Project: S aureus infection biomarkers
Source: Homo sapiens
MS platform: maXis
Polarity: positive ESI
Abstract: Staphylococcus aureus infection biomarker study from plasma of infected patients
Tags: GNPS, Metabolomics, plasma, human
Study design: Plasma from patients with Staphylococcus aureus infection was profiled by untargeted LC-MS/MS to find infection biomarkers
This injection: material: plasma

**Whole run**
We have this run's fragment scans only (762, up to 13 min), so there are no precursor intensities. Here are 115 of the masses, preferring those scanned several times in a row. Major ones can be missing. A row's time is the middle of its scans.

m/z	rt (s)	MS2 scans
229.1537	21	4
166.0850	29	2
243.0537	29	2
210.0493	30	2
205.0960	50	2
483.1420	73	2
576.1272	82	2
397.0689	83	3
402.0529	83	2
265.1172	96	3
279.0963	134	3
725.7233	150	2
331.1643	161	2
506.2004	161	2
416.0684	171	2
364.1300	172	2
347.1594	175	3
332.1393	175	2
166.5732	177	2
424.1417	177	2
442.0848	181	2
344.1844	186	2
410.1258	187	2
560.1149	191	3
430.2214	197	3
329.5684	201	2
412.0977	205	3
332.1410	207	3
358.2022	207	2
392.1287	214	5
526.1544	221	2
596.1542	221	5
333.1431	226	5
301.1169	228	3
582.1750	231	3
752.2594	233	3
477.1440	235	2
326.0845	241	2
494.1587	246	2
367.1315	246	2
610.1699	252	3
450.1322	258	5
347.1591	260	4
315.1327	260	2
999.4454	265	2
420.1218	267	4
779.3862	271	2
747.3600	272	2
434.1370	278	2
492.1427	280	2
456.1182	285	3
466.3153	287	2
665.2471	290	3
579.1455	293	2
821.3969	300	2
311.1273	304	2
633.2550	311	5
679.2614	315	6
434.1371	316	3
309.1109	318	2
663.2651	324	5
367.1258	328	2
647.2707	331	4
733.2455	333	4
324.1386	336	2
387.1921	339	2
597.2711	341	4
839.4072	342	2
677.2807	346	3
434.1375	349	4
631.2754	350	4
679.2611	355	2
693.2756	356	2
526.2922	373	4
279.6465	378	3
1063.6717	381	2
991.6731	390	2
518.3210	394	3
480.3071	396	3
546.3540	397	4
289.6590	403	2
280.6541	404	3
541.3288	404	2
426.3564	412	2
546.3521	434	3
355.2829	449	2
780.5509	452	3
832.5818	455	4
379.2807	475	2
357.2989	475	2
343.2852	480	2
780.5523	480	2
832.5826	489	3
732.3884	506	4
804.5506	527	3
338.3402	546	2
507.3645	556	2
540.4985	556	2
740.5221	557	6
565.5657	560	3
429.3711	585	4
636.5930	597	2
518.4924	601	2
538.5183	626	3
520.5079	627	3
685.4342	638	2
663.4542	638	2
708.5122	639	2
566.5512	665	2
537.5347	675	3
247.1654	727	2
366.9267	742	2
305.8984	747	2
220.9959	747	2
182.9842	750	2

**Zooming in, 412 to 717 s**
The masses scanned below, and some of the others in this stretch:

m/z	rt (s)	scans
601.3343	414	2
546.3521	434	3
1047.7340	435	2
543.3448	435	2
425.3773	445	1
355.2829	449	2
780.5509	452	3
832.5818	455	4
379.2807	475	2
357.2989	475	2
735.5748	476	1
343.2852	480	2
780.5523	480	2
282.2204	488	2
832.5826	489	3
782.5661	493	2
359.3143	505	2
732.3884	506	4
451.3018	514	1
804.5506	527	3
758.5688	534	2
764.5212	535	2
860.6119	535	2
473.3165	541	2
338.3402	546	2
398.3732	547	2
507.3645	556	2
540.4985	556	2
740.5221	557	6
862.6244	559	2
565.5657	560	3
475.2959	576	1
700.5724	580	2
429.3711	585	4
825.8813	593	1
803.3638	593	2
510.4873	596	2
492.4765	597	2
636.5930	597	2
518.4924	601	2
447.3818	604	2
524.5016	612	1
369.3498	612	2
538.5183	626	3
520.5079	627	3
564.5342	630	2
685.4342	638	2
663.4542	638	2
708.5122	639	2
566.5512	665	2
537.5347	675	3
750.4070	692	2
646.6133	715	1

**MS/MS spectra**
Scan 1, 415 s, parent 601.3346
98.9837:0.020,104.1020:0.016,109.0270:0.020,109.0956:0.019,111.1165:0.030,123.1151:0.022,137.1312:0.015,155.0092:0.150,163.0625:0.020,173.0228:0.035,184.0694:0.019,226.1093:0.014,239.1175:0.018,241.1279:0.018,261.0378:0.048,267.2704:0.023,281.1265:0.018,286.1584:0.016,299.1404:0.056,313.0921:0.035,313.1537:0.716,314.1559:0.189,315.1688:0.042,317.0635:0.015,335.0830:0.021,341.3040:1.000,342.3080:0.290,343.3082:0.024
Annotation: Probably LPI 18:0, C27H53O12P, as [M+H]+.
Peaks:
  341.3040 = C21H41O3+
  315.1688 = C16H28O4P+
  313.1537 = C16H26O4P+
  261.0378 = C13H9O6+
  155.0092 = C3H8O5P+

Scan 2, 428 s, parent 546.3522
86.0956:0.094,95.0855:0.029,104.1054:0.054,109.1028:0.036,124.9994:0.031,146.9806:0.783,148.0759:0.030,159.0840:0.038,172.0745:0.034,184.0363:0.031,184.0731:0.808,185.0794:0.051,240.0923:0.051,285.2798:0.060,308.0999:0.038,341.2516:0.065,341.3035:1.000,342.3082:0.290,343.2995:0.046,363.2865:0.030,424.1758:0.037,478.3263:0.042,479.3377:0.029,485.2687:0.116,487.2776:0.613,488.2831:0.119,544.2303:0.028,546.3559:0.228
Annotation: Probably LPC 18:0, C26H54NO7P, as [M+Na]+.
Peaks:
  546.3559 = precursor
  487.2776 = C23H45NaO7P+ loss of C3H9N
  343.2995 = C24H39O+
  341.3035 = C21H41O3+
  146.9806 = C2H5NaO4P+
  104.1054 = C5H14NO+
  86.0956 = C5H12N+

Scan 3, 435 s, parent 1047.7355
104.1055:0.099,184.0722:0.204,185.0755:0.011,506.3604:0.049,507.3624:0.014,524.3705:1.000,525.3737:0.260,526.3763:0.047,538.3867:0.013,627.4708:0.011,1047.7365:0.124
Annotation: Elutes with scan 2, and the two masses fit one molecule, C26H54NO7P, as [M+Na]+ there and [2M+H]+ here. The ion is then C52H109N2O14P2+.

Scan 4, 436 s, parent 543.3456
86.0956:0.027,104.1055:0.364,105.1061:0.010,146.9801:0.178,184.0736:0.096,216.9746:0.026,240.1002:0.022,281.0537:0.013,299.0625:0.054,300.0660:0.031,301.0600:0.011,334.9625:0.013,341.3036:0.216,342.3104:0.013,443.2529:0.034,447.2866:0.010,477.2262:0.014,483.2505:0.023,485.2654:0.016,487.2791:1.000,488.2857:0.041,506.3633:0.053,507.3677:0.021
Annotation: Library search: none. No confident formula. Precursor loses C4H8 to 487.2791. Low-mass fragments fit 104.1055 C5H14NO+.

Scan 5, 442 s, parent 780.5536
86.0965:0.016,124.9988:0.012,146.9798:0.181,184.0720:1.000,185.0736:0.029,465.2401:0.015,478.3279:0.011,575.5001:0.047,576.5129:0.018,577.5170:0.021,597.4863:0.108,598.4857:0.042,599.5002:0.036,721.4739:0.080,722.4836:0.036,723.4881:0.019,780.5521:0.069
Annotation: Tentative composition C42H80NNaO8P+. Likely class: Glycerophospholipids.
Peaks:
  780.5521 = precursor
  721.4739 = C39H71NaO8P+ loss of C3H9N
  598.4857 = C33H70NNaO4P+ loss of C9H10O4
  597.4863 = C39H65O4+
  146.9798 = C2H5NaO4P+

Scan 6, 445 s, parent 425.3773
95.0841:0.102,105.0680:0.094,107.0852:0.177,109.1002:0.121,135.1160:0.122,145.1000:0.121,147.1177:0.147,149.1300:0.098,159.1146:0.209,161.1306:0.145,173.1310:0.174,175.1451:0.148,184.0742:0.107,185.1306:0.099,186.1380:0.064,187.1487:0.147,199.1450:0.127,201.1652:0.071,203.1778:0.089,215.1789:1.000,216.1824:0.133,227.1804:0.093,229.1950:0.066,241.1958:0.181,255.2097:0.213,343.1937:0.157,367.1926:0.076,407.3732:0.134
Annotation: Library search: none. Tentative formulas, best first: C30H49O+, score 0.64. Under C30H49O+: peaks explained: 255.2097 C19H27+, 229.1950 C17H25+, 215.1789 C16H23+, 203.1778 C15H23+, 185.1306 C14H17+, 173.1310 C13H17+, 161.1306 C12H17+, 145.1000 C11H13+, 135.1160 C10H15+, 109.1002 C8H13+, 107.0852 C8H11+, 95.0841 C7H11+.

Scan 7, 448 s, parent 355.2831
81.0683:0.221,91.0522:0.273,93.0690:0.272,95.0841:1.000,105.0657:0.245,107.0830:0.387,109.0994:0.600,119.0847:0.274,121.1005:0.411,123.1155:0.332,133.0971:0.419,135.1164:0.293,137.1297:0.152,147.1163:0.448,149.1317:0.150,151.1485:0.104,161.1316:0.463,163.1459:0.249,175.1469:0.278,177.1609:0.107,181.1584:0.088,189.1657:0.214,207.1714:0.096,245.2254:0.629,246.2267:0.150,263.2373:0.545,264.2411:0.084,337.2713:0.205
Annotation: Likely formula C21H38O4 ([M+H]+, ion C21H39O4+).
Peaks:
  337.2713 = C21H37O3+ loss of H2O
  245.2254 = C18H29+
  181.1584 = C12H21O+ loss of C9H18O3
  175.1469 = C13H19+
  161.1316 = C12H17+
  149.1317 = C11H17+
  147.1163 = C11H15+
  135.1164 = C10H15+
  123.1155 = C9H15+
  121.1005 = C9H13+
  119.0847 = C9H11+
  109.0994 = C8H13+
  95.0841 = C7H11+
  93.0690 = C7H9+
  81.0683 = C6H9+

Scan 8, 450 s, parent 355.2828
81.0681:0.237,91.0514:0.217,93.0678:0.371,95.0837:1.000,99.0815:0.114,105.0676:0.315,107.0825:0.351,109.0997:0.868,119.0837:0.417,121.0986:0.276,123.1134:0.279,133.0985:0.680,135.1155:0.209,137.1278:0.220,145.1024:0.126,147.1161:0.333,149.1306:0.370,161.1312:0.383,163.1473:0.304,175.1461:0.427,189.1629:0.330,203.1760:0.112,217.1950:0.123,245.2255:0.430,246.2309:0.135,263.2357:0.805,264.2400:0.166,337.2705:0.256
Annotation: The ion is C21H39O4+.
Peaks:
  337.2705 = C21H37O3+ loss of H2O
  263.2357 = C18H31O+ loss of C3H8O3
  245.2255 = C18H29+
  189.1629 = C14H21+
  175.1461 = C13H19+
  163.1473 = C12H19+ loss of C9H20O4
  161.1312 = C12H17+
  149.1306 = C11H17+
  147.1161 = C11H15+
  135.1155 = C10H15+
  119.0837 = C9H11+
  109.0997 = C8H13+

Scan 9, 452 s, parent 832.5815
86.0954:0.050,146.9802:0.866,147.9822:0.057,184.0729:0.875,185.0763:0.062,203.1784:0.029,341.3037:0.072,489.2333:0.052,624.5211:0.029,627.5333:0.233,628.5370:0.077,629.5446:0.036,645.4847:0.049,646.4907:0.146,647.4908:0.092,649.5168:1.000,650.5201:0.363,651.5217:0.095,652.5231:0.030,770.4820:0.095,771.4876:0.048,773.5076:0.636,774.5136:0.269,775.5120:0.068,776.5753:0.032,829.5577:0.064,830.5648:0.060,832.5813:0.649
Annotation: Tentative composition C46H84NNaO8P+. Likely class: Glycerophospholipids.
Peaks:
  832.5813 = precursor
  773.5076 = C43H75NaO8P+ loss of C3H9N
  489.2333 = C25H39NaO6P+
  341.3037 = C21H41O3+
  146.9802 = C2H5NaO4P+
  86.0954 = C5H12N+

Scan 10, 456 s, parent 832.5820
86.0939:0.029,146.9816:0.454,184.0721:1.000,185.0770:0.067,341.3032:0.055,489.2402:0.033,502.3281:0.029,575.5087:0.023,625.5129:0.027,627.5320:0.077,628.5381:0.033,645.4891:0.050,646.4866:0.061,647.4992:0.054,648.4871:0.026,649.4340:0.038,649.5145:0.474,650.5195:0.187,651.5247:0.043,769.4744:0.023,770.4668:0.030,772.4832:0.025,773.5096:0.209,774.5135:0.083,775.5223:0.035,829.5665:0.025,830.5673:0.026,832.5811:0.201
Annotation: Tentative composition C46H84NNaO8P+. Likely class: Glycerophospholipids.
Peaks:
  832.5811 = precursor
  773.5096 = C43H75NaO8P+ loss of C3H9N
  341.3032 = C21H41O3+
  146.9816 = C2H5NaO4P+

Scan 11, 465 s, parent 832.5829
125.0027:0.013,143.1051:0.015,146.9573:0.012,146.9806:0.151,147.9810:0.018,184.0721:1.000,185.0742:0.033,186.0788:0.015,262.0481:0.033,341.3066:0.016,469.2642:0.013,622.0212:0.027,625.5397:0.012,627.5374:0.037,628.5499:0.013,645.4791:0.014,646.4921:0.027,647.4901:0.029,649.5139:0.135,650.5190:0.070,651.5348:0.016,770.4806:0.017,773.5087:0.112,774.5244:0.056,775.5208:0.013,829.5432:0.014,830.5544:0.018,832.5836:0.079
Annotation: Tentative composition C46H84NNaO8P+. Likely class: Glycerophospholipids.
Peaks:
  832.5836 = precursor
  773.5087 = C43H75NaO8P+ loss of C3H9N
  146.9806 = C2H5NaO4P+

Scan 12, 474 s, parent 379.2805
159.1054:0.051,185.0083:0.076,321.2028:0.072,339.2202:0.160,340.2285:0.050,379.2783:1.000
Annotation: The ion is C21H40NaO4+. This ion alone may not settle the call.

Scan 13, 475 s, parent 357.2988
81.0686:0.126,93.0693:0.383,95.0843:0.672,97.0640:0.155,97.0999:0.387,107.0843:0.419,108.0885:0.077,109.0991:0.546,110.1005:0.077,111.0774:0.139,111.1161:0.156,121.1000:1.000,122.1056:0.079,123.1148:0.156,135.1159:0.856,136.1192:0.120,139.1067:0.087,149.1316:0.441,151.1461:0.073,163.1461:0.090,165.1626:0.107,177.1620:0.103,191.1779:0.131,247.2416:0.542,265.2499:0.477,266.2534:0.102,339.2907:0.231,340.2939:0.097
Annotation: [M+H]+ of MG 18:1, C21H40O4; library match, given at the level the spectrum supports. The chain is known only by its carbons and double bonds. (monoacylglycerol).
Peaks:
  265.2499 = C18H33O+ loss of C3H8O3
  247.2416 = C18H31+
  191.1779 = C14H23+
  177.1620 = C13H21+
  165.1626 = C12H21+ loss of C9H20O4
  163.1461 = C12H19+
  151.1461 = C11H19+
  149.1316 = C11H17+
  135.1159 = C10H15+
  121.1000 = C9H13+
  111.1161 = C8H15+
  107.0843 = C8H11+
  97.0999 = C7H13+
  97.0640 = C6H9O+
  95.0843 = C7H11+
  93.0693 = C7H9+
  81.0686 = C6H9+

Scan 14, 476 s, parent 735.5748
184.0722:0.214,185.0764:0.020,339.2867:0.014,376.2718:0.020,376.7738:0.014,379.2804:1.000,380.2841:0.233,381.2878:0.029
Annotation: Elutes with scan 13, and together they fit one molecule, C21H40O4, as [M+H]+ there and [2M+Na]+ here. That would make the ion C42H80NaO8+.

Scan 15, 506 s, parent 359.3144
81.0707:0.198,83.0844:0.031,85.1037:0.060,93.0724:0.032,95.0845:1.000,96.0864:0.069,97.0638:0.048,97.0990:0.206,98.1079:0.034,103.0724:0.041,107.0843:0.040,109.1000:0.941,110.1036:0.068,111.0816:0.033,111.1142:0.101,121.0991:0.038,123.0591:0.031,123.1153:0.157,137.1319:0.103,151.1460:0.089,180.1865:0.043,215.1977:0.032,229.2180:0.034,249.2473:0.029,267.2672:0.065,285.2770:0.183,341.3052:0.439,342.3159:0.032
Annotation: C21H42O4, [M+H]+: MG 18:0 or an isomer (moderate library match). Branching and the place of the chain on the backbone are not determined.
Peaks:
  341.3052 = C21H41O3+ loss of H2O
  285.2770 = C18H37O2+ loss of C3H6O2
  267.2672 = C18H35O+ loss of C3H8O3
  137.1319 = C10H17+
  123.1153 = C9H15+
  109.1000 = C8H13+
  107.0843 = C8H11+
  95.0845 = C7H11+
  83.0844 = C6H11+

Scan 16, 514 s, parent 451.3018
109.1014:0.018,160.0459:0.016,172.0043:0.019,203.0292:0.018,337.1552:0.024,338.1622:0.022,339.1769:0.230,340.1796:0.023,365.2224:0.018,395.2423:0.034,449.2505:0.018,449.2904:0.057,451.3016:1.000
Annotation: The ion is C24H44NaO6+.
Peaks:
  451.3016 = precursor
  339.1769 = C16H28NaO6+ loss of C8H16
  109.1014 = C8H13+
Possible structures for C24H44O6 [M+Na]+ (probability):
  Sorbitan monooleate, CCCCCCCCC=CCCCCCCCC(=O)OCC(O)C1OCC(O)C1O 0.12
  Stearolac, CCCCCCCCCCCCCCCCCC(=O)OC(C)C(=O)OC(C)C(=O)O 0.08
  none of these 0.80

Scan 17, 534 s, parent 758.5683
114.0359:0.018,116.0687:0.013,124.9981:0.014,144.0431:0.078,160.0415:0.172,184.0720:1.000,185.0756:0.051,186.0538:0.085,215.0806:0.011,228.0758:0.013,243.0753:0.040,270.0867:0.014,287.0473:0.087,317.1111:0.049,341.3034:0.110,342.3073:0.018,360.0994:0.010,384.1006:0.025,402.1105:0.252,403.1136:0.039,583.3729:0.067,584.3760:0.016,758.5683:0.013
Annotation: phosphatidylcholine; PC 34:2; C42H80NO8P; [M+H]+. Only the total of carbons and double bonds is known.
Peaks:
  758.5683 = precursor
  341.3034 = C21H41O3+
  317.1111 = C14H22O6P+
  186.0538 = C11H8NO2+
  184.0720 = C5H15NO4P+
  144.0431 = C9H6NO+

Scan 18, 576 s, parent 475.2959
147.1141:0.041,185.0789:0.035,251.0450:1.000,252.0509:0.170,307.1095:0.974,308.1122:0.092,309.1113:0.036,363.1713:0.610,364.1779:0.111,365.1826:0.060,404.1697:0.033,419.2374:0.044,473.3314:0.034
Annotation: Likely formula C28H43O4P ([M+H]+, ion C28H44O4P+). Likely class: Organic phosphoric acids and derivatives.
Peaks:
  364.1779 = C20H29O4P+•
  363.1713 = C20H28O4P+ loss of C8H16
  307.1095 = C16H20O4P+ loss of C12H24
  251.0450 = C12H12O4P+

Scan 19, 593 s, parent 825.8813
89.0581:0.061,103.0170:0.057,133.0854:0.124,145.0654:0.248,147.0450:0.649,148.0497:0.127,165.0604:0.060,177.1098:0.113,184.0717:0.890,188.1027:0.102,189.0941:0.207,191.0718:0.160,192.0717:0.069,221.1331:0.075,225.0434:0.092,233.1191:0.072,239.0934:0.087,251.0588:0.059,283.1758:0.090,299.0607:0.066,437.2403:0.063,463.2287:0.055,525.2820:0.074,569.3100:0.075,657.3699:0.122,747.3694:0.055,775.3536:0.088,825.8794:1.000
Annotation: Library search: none. No confident formula. Low-mass fragments fit 133.0854 C6H13O3+, 89.0581 C4H9O2+.

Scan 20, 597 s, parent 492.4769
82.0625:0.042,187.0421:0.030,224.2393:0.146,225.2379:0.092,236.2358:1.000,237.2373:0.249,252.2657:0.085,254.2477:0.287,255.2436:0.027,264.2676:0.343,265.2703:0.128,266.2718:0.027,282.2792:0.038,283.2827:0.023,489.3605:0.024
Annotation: [M+H-H2O]+ of Cer 32:1;O2, C32H63NO3 (rule-based lipid annotation). Only the total of carbons and double bonds is known.
Peaks:
  264.2676 = C18H34N+
  254.2477 = C16H32NO+
  252.2657 = C17H34N+
  236.2358 = C16H30N+

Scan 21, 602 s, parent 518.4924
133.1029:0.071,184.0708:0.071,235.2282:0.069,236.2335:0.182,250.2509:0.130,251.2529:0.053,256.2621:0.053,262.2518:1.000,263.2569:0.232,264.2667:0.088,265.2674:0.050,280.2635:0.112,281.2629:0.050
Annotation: Likely formula C34H65NO3 ([M+H-H2O]+, ion C34H64NO2+). Likely class: Sphingolipids.
Peaks:
  280.2635 = C18H34NO+
  264.2667 = C18H34N+
  262.2518 = C18H32N+
  256.2621 = C16H34NO+
  250.2509 = C17H32N+

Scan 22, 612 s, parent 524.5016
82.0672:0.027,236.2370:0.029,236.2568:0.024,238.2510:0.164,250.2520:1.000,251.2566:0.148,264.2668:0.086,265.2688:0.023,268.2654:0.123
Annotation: Likely formula C33H65NO3 ([M+H]+, ion C33H66NO3+).
Peaks:
  264.2668 = C18H34N+
  250.2520 = C17H32N+
  238.2510 = C16H32N+

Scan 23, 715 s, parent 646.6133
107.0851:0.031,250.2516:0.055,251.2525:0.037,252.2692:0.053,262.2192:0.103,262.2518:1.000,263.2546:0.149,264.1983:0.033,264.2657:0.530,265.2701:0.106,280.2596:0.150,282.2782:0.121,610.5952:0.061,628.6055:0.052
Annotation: [M+H]+ of Cer 42:3;O2, C42H79NO3 (rule-based lipid annotation). Sum composition; the individual chains are not resolved.
Peaks:
  282.2782 = C18H36NO+
  264.2657 = C18H34N+
  262.2518 = C18H32N+
  250.2516 = C17H32N+

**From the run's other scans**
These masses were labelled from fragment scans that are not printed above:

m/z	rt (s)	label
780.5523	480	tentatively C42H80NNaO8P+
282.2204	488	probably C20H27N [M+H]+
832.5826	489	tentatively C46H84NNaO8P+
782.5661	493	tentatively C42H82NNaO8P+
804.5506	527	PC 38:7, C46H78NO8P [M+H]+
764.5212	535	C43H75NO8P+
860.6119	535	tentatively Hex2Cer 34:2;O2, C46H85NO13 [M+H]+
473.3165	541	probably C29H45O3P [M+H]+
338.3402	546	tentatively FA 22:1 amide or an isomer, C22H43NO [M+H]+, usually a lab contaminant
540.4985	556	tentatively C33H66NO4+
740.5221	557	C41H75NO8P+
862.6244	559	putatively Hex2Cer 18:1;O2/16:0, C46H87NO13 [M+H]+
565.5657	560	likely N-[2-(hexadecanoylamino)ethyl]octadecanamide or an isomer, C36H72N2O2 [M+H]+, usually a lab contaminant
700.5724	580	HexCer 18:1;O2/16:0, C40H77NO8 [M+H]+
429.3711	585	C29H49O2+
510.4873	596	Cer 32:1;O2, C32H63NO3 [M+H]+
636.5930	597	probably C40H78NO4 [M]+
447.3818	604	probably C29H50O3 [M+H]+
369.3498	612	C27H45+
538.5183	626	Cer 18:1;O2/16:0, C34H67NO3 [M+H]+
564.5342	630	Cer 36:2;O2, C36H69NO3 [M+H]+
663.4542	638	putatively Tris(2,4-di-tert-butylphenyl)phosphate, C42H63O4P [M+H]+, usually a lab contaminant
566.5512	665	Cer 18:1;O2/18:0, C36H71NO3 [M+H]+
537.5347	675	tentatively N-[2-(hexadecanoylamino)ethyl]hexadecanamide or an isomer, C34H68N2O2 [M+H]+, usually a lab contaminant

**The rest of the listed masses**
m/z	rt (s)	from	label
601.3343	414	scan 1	likely LPI 18:0, C27H53O12P [M+H]+
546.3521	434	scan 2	likely LPC 18:0, C26H54NO7P [M+Na]+
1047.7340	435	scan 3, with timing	probably [2M+H]+ of the molecule that gives 546.3521 (likely LPC 18:0)
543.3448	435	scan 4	no label
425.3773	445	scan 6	no label
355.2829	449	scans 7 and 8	probably C21H38O4 [M+H]+
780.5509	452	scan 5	tentatively C42H80NNaO8P+
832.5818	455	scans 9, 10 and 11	tentatively C46H84NNaO8P+
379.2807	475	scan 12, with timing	probably [M+Na]+ of the molecule that gives 357.2989 (putatively MG 18:1)
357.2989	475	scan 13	putatively MG 18:1, C21H40O4 [M+H]+
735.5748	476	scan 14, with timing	probably [2M+Na]+ of the molecule that gives 357.2989 (putatively MG 18:1)
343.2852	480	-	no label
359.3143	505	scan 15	tentatively MG 18:0 or an isomer, C21H42O4 [M+H]+
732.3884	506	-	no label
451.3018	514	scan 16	C24H44NaO6+
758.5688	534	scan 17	PC 34:2, C42H80NO8P [M+H]+
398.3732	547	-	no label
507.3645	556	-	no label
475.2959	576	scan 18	probably C28H43O4P [M+H]+
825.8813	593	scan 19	no label
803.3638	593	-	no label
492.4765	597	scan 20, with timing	probably [M+H-H2O]+ of the molecule that gives 510.4873 (Cer 32:1;O2)
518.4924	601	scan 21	probably C34H65NO3 [M+H-H2O]+
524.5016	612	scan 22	probably C33H65NO3 [M+H]+
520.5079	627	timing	probably [M+H-H2O]+ of the molecule that gives 538.5183 (Cer 18:1;O2/16:0)
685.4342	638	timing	probably [M+Na]+ of the molecule that gives 663.4542 (putatively Tris(2,4-di-tert-butylphenyl)phosphate), usually a lab contaminant
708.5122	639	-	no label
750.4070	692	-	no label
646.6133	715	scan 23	Cer 42:3;O2, C42H79NO3 [M+H]+

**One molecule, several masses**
- At 434 s, 2 masses probably come from one molecule, likely LPC 18:0 (C26H54NO7P): 546.3521 [M+Na]+ and 1047.7340 [2M+H]+.
- At 475 s, 3 masses probably come from one molecule, putatively MG 18:1 (C21H40O4): 357.2989 [M+H]+, 379.2807 [M+Na]+ and 735.5748 [2M+Na]+.
- At 596 s, 2 masses probably come from one molecule, Cer 32:1;O2 (C32H63NO3): 510.4873 [M+H]+ and 492.4765 [M+H-H2O]+.
- At 626 s, 2 masses probably come from one molecule, Cer 18:1;O2/16:0 (C34H67NO3): 538.5183 [M+H]+ and 520.5079 [M+H-H2O]+.
- At 638 s, 2 masses probably come from one molecule, putatively Tris(2,4-di-tert-butylphenyl)phosphate (C42H63O4P), usually a lab contaminant: 663.4542 [M+H]+ and 685.4342 [M+Na]+.